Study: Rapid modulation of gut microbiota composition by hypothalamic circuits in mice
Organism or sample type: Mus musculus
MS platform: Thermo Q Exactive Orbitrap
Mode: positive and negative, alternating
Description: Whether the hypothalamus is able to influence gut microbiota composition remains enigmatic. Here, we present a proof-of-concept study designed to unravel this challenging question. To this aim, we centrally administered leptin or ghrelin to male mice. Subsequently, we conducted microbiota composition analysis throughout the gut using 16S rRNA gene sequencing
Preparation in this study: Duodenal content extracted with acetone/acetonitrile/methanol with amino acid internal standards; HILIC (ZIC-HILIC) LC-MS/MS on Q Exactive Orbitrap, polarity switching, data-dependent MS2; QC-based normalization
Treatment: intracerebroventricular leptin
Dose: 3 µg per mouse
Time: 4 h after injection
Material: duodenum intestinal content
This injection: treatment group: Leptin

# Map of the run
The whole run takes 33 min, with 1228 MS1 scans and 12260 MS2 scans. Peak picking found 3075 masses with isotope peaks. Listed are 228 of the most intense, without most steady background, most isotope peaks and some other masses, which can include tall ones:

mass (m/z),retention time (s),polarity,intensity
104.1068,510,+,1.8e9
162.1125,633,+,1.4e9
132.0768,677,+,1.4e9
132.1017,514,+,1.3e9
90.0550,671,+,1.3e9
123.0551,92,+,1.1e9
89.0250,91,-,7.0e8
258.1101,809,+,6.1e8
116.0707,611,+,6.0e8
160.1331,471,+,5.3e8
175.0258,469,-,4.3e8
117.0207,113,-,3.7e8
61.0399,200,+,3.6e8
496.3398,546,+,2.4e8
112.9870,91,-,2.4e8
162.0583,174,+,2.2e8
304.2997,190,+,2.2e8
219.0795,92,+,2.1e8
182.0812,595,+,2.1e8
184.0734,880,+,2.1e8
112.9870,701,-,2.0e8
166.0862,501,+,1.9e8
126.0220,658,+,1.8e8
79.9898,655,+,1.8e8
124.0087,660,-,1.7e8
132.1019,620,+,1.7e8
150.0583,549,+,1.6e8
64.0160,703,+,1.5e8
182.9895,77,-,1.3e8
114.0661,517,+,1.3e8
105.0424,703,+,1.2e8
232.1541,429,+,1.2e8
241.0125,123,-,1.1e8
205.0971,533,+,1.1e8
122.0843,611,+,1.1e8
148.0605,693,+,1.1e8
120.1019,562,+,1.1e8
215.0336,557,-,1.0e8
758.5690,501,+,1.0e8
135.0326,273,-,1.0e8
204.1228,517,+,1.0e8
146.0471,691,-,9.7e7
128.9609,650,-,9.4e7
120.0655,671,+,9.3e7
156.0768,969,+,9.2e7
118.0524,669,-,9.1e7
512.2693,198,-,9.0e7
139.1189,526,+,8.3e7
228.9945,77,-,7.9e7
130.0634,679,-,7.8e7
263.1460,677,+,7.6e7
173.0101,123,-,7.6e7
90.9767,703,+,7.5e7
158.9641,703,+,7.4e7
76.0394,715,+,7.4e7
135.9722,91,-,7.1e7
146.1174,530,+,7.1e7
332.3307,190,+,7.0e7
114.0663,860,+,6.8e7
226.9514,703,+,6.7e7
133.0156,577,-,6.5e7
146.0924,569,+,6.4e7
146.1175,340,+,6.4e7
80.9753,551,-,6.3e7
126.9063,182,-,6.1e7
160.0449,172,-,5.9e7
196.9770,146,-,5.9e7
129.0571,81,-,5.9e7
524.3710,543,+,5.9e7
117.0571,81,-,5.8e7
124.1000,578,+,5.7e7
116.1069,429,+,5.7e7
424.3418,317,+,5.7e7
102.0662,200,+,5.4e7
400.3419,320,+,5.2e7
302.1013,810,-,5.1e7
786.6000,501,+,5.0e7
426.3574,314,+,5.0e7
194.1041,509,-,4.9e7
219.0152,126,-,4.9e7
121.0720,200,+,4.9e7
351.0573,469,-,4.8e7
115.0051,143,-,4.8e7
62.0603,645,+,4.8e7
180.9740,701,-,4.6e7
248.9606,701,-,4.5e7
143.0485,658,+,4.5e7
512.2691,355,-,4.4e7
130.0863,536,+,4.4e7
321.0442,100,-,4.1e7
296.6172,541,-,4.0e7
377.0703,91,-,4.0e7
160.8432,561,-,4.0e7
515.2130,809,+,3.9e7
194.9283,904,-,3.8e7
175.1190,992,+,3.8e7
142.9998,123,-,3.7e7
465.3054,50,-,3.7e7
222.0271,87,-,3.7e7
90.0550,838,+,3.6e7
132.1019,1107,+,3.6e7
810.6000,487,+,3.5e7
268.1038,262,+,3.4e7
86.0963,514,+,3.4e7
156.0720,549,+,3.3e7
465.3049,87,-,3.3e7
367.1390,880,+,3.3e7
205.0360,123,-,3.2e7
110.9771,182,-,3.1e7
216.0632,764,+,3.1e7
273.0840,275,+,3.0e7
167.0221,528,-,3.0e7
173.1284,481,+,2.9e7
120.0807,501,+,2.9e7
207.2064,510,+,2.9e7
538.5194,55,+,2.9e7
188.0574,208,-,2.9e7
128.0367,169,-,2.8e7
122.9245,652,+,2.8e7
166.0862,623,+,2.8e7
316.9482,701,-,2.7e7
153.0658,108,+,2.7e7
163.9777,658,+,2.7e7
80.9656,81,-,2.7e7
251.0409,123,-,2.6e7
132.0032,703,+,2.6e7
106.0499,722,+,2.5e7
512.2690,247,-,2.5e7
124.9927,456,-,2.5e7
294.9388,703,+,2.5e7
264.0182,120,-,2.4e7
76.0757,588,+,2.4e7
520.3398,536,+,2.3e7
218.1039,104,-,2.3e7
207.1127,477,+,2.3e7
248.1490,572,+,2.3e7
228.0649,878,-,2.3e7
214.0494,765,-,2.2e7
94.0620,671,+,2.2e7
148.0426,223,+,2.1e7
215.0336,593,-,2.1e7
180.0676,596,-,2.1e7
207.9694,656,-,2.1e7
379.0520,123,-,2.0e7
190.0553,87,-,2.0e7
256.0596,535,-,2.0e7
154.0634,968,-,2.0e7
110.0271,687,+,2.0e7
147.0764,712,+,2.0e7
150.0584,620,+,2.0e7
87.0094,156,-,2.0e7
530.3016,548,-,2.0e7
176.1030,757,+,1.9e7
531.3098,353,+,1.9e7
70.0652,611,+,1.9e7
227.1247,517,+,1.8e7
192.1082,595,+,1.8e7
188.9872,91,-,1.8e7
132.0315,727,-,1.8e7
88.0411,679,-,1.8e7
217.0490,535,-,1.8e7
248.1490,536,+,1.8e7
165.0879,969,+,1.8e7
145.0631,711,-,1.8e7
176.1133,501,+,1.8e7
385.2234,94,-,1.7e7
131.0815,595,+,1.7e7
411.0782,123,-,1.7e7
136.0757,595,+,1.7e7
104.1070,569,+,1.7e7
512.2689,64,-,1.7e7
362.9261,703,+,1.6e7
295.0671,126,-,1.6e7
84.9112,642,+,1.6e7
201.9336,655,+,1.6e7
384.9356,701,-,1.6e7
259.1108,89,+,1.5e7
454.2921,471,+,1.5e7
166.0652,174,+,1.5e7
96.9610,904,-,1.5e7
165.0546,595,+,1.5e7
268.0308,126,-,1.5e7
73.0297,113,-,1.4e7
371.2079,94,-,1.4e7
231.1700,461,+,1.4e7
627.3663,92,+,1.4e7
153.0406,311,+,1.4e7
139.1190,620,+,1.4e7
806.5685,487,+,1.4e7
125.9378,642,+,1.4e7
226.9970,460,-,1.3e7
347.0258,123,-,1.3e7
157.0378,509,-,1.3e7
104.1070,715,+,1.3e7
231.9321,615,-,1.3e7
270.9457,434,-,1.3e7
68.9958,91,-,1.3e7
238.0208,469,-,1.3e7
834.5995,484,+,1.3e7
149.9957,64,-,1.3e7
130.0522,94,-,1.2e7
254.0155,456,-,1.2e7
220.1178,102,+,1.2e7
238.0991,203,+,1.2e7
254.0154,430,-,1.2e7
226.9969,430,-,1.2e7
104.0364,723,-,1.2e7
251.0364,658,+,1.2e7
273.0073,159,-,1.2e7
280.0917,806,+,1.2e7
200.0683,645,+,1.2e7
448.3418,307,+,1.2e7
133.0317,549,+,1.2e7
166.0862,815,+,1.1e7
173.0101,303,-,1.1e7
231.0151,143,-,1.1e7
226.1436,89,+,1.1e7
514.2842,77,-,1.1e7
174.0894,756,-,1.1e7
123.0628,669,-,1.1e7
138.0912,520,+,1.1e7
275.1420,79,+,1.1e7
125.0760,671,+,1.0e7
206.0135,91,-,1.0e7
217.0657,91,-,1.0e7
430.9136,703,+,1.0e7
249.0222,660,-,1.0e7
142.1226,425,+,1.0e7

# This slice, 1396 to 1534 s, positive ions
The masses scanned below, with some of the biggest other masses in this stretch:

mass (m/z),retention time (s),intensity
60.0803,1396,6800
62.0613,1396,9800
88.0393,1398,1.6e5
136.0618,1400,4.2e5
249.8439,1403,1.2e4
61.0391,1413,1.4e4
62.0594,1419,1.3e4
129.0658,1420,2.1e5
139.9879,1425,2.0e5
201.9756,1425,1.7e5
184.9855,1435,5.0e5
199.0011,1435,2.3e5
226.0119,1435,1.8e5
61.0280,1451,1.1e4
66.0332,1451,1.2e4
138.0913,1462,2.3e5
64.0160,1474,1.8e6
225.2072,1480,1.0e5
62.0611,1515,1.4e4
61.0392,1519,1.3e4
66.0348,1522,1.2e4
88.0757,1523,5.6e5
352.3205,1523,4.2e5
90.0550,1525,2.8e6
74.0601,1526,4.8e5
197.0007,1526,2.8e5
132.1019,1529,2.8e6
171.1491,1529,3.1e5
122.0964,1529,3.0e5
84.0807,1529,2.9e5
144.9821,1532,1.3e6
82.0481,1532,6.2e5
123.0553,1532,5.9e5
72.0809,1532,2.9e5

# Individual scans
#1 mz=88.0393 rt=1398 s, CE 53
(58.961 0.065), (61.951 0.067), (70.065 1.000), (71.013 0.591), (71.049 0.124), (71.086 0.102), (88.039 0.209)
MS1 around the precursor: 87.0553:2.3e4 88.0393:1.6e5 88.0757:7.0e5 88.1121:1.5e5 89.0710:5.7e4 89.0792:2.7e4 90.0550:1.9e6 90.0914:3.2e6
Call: Ion formula C3H6NO2+; adduct and structure open. The spectrum may be mixed.

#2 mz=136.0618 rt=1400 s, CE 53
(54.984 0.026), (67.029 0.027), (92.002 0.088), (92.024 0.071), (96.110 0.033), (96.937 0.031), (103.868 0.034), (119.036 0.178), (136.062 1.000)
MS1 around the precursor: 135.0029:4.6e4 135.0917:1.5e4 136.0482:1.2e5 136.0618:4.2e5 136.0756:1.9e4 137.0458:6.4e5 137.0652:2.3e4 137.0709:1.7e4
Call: Ion formula C5H6N5+; adduct and structure open. This scan alone may not settle the call. Confidence 0.98.
Fragment ions: m/z 136.062 precursor; m/z 119.036 C5H3N4+ loss of NH3; m/z 92.024 C4H2N3+ loss of CH4N2; m/z 67.029 C3H3N2+ loss of C2H3N3

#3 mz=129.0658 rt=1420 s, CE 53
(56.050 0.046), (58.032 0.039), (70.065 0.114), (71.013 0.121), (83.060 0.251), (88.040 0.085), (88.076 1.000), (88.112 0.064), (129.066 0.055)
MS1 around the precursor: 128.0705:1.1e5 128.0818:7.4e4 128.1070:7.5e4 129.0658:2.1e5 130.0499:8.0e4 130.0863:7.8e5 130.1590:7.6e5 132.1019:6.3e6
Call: C5H9N2O2+; most likely C5H8N2O2 as [M+H]+. No structure assigned. Some main peaks are unassigned, so the spectrum may be mixed.

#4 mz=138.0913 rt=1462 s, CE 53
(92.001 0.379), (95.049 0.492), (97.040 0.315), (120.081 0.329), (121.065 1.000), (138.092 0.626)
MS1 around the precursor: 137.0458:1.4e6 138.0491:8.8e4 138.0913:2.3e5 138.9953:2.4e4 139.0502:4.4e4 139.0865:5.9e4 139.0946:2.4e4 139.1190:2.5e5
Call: C8H12NO+; most likely C8H11NO as [M+H]+. No structure assigned. Confidence 0.83.
Fragment ions: m/z 138.092 precursor; m/z 121.065 C8H9O+ loss of NH3; m/z 120.081 C8H10N+ loss of H2O; m/z 95.049 C6H7O+ loss of C2H5N
Candidates for C8H11NO [M+H]+, with the chance of each: m-Tyramine, NCCc1cccc(O)c1 0.32; Tyramine, NCCc1ccc(O)cc1 0.03; none of these 0.65

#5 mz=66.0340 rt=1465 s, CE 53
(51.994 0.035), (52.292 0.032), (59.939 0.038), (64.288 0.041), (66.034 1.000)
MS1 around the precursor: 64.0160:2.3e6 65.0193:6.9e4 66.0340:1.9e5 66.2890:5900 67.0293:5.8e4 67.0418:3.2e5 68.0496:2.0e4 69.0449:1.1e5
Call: Ion formula probably C4H4N+. Another ion of the same compound would help confirm this.

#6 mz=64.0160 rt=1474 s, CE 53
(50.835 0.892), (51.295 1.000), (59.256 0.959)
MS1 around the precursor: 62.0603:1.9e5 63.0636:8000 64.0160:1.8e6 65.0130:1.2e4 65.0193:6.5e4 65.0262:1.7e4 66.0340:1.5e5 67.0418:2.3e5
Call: Ion formula probably C2H3NNa+. May be an in-source fragment. Some main peaks are unassigned, so the spectrum may be mixed.

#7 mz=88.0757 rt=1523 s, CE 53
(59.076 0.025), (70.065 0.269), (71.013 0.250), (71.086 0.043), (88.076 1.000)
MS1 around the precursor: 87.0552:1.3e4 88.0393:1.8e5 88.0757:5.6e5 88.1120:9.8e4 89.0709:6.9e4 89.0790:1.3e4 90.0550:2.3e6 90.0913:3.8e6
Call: C4H10NO+; most likely C4H9NO as [M+H]+. No structure assigned.

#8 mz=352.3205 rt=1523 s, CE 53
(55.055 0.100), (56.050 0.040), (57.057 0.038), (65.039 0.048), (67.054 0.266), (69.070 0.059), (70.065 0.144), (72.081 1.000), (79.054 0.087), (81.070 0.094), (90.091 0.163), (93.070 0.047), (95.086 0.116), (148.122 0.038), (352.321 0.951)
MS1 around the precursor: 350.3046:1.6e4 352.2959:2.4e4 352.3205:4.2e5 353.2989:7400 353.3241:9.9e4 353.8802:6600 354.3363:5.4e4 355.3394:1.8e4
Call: [M+H]+ of C22H41NO2; a weak lead is 2-(dimethylamino)ethyl (9Z,12Z)-octadeca-9,12-dienoate, CCCCCC=CCC=CCCCCCCCC(=O)OCCN(C)C or something close to it. Confidence 0.55. Likely class: Fatty Acyls.
Fragment ions: m/z 352.321 precursor; m/z 95.086 C7H11+; m/z 93.070 C7H9+; m/z 90.091 C4H12NO+; m/z 81.070 C6H9+; m/z 79.054 C6H7+; m/z 72.081 C4H10N+; m/z 70.065 C4H8N+; m/z 69.070 C5H9+; m/z 67.054 C5H7+; m/z 65.039 C5H5+; m/z 56.050 C3H6N+; m/z 55.055 C4H7+

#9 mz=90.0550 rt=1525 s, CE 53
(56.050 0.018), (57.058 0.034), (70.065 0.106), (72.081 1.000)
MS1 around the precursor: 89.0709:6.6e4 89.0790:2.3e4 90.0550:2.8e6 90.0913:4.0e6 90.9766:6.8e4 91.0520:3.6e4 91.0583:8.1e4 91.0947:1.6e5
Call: Ion formula C3H8NO2+; adduct and structure open. Some main peaks are unassigned, so the spectrum may be mixed. The spectrum may be mixed.

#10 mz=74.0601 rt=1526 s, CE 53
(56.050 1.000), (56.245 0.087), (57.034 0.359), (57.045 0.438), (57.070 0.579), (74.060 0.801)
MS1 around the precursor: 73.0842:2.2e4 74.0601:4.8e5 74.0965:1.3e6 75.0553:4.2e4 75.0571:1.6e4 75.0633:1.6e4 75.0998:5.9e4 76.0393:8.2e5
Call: C3H8NO+; most likely C3H7NO as [M+H]+. No structure assigned. Confidence 0.91. The spectrum may be mixed.
Fragment ions: m/z 74.060 precursor; m/z 57.034 C3H5O+ loss of NH3; m/z 56.050 C3H6N+ loss of H2O
Candidates for C3H7NO [M+H]+, with the chance of each: Aminoacetone, CC(=O)CN 0.42; Acetone oxime, CC(C)=NO 0.06; N-Methylacetamide, CNC(C)=O 0.03; 3-Aminopropanal, NCCC=O 0.03; none of these 0.46

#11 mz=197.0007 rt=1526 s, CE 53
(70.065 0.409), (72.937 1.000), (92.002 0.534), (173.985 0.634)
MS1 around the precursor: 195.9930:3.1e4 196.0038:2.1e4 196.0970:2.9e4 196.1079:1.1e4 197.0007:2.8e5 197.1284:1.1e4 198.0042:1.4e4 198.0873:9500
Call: Reads as inorganic or metal-containing ion. This scan alone may not settle the call. Confidence 0.78.

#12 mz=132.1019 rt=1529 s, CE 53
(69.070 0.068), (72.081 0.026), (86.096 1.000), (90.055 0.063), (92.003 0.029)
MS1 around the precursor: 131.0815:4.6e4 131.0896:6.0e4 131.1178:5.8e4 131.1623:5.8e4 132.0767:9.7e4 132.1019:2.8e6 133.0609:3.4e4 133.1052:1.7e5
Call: [M+H]+ of C6H13NO2; a weak lead is Leucine, CC(C)CC(N)C(=O)O or something close to it. Confidence 0.55.
Fragment ions: m/z 90.055 C3H8NO2+ loss of C3H6; m/z 86.096 C5H12N+ loss of CH2O2; m/z 69.070 C5H9+ loss of CH5NO2
Candidates for C6H13NO2 [M+H]+, with the chance of each: Leucine, CC(C)CC(N)C(=O)O 0.39; Isoleucine, CCC(C)C(N)C(=O)O 0.10; none of these 0.51

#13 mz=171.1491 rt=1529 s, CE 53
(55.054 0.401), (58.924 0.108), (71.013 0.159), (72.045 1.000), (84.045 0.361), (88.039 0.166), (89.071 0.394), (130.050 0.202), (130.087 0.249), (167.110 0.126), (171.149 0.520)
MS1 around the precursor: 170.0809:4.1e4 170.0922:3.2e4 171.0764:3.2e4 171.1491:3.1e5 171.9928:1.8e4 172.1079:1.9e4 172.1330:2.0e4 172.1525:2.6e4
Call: Tentatively 3-Cyclohexyl-1,1-dimethylurea, CN(C)C(=O)NC1CCCCC1 (C9H18N2O, [M+H]+). Confidence 0.59.
Fragment ions: m/z 171.149 precursor; m/z 89.071 C3H9N2O+ loss of C6H10; m/z 84.045 C4H6NO+ loss of C5H13N; m/z 72.045 C3H6NO+ loss of C6H13N; m/z 55.054 C4H7+ loss of C5H12N2O
Candidates for C9H18N2O [M+H]+, with the chance of each: 3-Cyclohexyl-1,1-dimethylurea, CN(C)C(=O)NC1CCCCC1 0.59; N,N,4,4,6-pentamethyl-5,6-dihydro-1,3-oxazin-2-amine, CC1CC(C)(C)N=C(N(C)C)O1 0.10; none of these 0.31

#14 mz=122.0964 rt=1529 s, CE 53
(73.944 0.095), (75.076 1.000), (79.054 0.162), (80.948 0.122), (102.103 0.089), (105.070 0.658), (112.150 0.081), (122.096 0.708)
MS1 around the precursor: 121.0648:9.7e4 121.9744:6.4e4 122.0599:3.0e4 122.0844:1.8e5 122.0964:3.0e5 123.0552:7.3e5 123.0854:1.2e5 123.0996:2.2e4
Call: Ion formula C8H12N+; adduct and structure open. The spectrum may be mixed.

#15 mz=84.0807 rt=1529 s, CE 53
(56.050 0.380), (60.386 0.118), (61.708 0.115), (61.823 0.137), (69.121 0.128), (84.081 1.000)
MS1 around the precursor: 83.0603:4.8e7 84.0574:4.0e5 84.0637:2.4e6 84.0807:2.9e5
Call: Ion formula C5H10N+; adduct and structure open. This scan alone may not settle the call. The spectrum may be mixed.

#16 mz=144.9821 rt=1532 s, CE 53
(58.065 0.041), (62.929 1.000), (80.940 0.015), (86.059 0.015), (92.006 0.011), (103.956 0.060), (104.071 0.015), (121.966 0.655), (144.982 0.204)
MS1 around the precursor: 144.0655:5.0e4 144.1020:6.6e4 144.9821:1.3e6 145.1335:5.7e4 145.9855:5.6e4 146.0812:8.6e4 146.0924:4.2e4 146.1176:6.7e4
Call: Reads as inorganic or metal-containing ion. Confidence 0.80.

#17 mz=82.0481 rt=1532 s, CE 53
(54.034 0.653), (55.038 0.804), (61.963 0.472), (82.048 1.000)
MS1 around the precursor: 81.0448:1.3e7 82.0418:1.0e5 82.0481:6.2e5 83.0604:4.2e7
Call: Ion formula C4H5N2+; adduct and structure open. What was isolated is the M+1 isotope of that ion.

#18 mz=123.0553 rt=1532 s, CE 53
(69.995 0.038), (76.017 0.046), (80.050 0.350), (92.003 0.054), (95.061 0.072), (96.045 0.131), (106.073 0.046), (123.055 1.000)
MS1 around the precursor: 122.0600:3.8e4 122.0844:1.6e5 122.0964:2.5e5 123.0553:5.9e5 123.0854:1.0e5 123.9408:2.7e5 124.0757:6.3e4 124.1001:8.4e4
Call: Tentatively Nicotinamide, NC(=O)c1cccnc1 (C6H6N2O, [M+H]+). Confidence 0.61. Likely class: Pyridines and derivatives.
Fragment ions: m/z 123.055 precursor; m/z 96.045 C5H6NO+ loss of HCN; m/z 95.061 C5H7N2+ loss of CO; m/z 80.050 C5H6N+ loss of HNCO
Candidates for C6H6N2O [M+H]+, with the chance of each: Nicotinamide, NC(=O)c1cccnc1 0.61; none of these 0.39

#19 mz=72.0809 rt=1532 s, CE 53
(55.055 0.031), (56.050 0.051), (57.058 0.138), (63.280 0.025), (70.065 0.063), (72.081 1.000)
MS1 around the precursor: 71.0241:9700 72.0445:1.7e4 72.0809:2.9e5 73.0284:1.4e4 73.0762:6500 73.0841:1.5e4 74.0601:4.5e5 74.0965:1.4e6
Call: Ion formula C4H10N+; adduct and structure open. Confidence 1.00.
Fragment ions: m/z 72.081 precursor; m/z 56.050 C3H6N+ loss of CH4; m/z 55.055 C4H7+ loss of NH3

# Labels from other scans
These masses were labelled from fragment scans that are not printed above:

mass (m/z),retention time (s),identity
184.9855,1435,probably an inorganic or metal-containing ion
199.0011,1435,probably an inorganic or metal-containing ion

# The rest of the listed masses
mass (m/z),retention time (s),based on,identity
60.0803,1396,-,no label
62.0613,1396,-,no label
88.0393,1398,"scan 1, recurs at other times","probably C3H6NO2+ (the spectrum may be mixed) (perhaps background, or a peak's tail)"
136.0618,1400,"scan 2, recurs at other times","probably C5H6N5+ (perhaps background, or a peak's tail)"
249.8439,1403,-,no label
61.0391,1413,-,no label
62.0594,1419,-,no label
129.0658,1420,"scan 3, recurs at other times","probably C5H8N2O2 [M+H]+ (the spectrum may be mixed) (perhaps background, or a peak's tail)"
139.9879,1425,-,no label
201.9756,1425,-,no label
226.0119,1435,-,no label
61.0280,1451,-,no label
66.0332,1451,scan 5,tentatively C4H4N+
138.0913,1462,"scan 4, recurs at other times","probably C8H11NO [M+H]+ (perhaps background, or a peak's tail)"
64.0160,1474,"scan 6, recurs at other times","tentatively C2H3NNa+ (the spectrum may be mixed) (perhaps background, or a peak's tail)"
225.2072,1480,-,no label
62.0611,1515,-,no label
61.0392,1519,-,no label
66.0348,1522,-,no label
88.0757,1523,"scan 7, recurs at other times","probably C4H9NO [M+H]+ (perhaps background, or a peak's tail)"
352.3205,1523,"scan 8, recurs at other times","tentatively 2-(dimethylamino)ethyl (9Z,12Z)-octadeca-9,12-dienoate or an isomer, C22H41NO2 [M+H]+ (perhaps background, or a peak's tail)"
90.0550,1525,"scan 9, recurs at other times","probably C3H8NO2+ (the spectrum may be mixed) (perhaps background, or a peak's tail)"
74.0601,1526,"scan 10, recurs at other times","probably C3H7NO [M+H]+ (the spectrum may be mixed) (perhaps background, or a peak's tail)"
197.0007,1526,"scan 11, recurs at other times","probably an inorganic or metal-containing ion (perhaps background, or a peak's tail)"
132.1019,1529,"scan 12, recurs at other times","tentatively Leucine or an isomer, C6H13NO2 [M+H]+ (perhaps background, or a peak's tail)"
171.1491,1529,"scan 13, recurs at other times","tentatively 3-Cyclohexyl-1,1-dimethylurea, C9H18N2O [M+H]+ (perhaps background, or a peak's tail)"
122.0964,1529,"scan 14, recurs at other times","probably C8H12N+ (the spectrum may be mixed) (perhaps background, or a peak's tail)"
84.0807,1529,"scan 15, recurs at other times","probably C5H10N+ (the spectrum may be mixed) (perhaps background, or a peak's tail)"
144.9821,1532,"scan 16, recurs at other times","probably an inorganic or metal-containing ion (perhaps background, or a peak's tail)"
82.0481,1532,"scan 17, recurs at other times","perhaps an isotope peak of C4H5N2+ (perhaps background, or a peak's tail)"
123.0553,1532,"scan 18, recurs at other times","tentatively Nicotinamide, C6H6N2O [M+H]+ (perhaps background, or a peak's tail)"
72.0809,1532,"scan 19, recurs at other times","C4H10N+ (perhaps background, or a peak's tail)"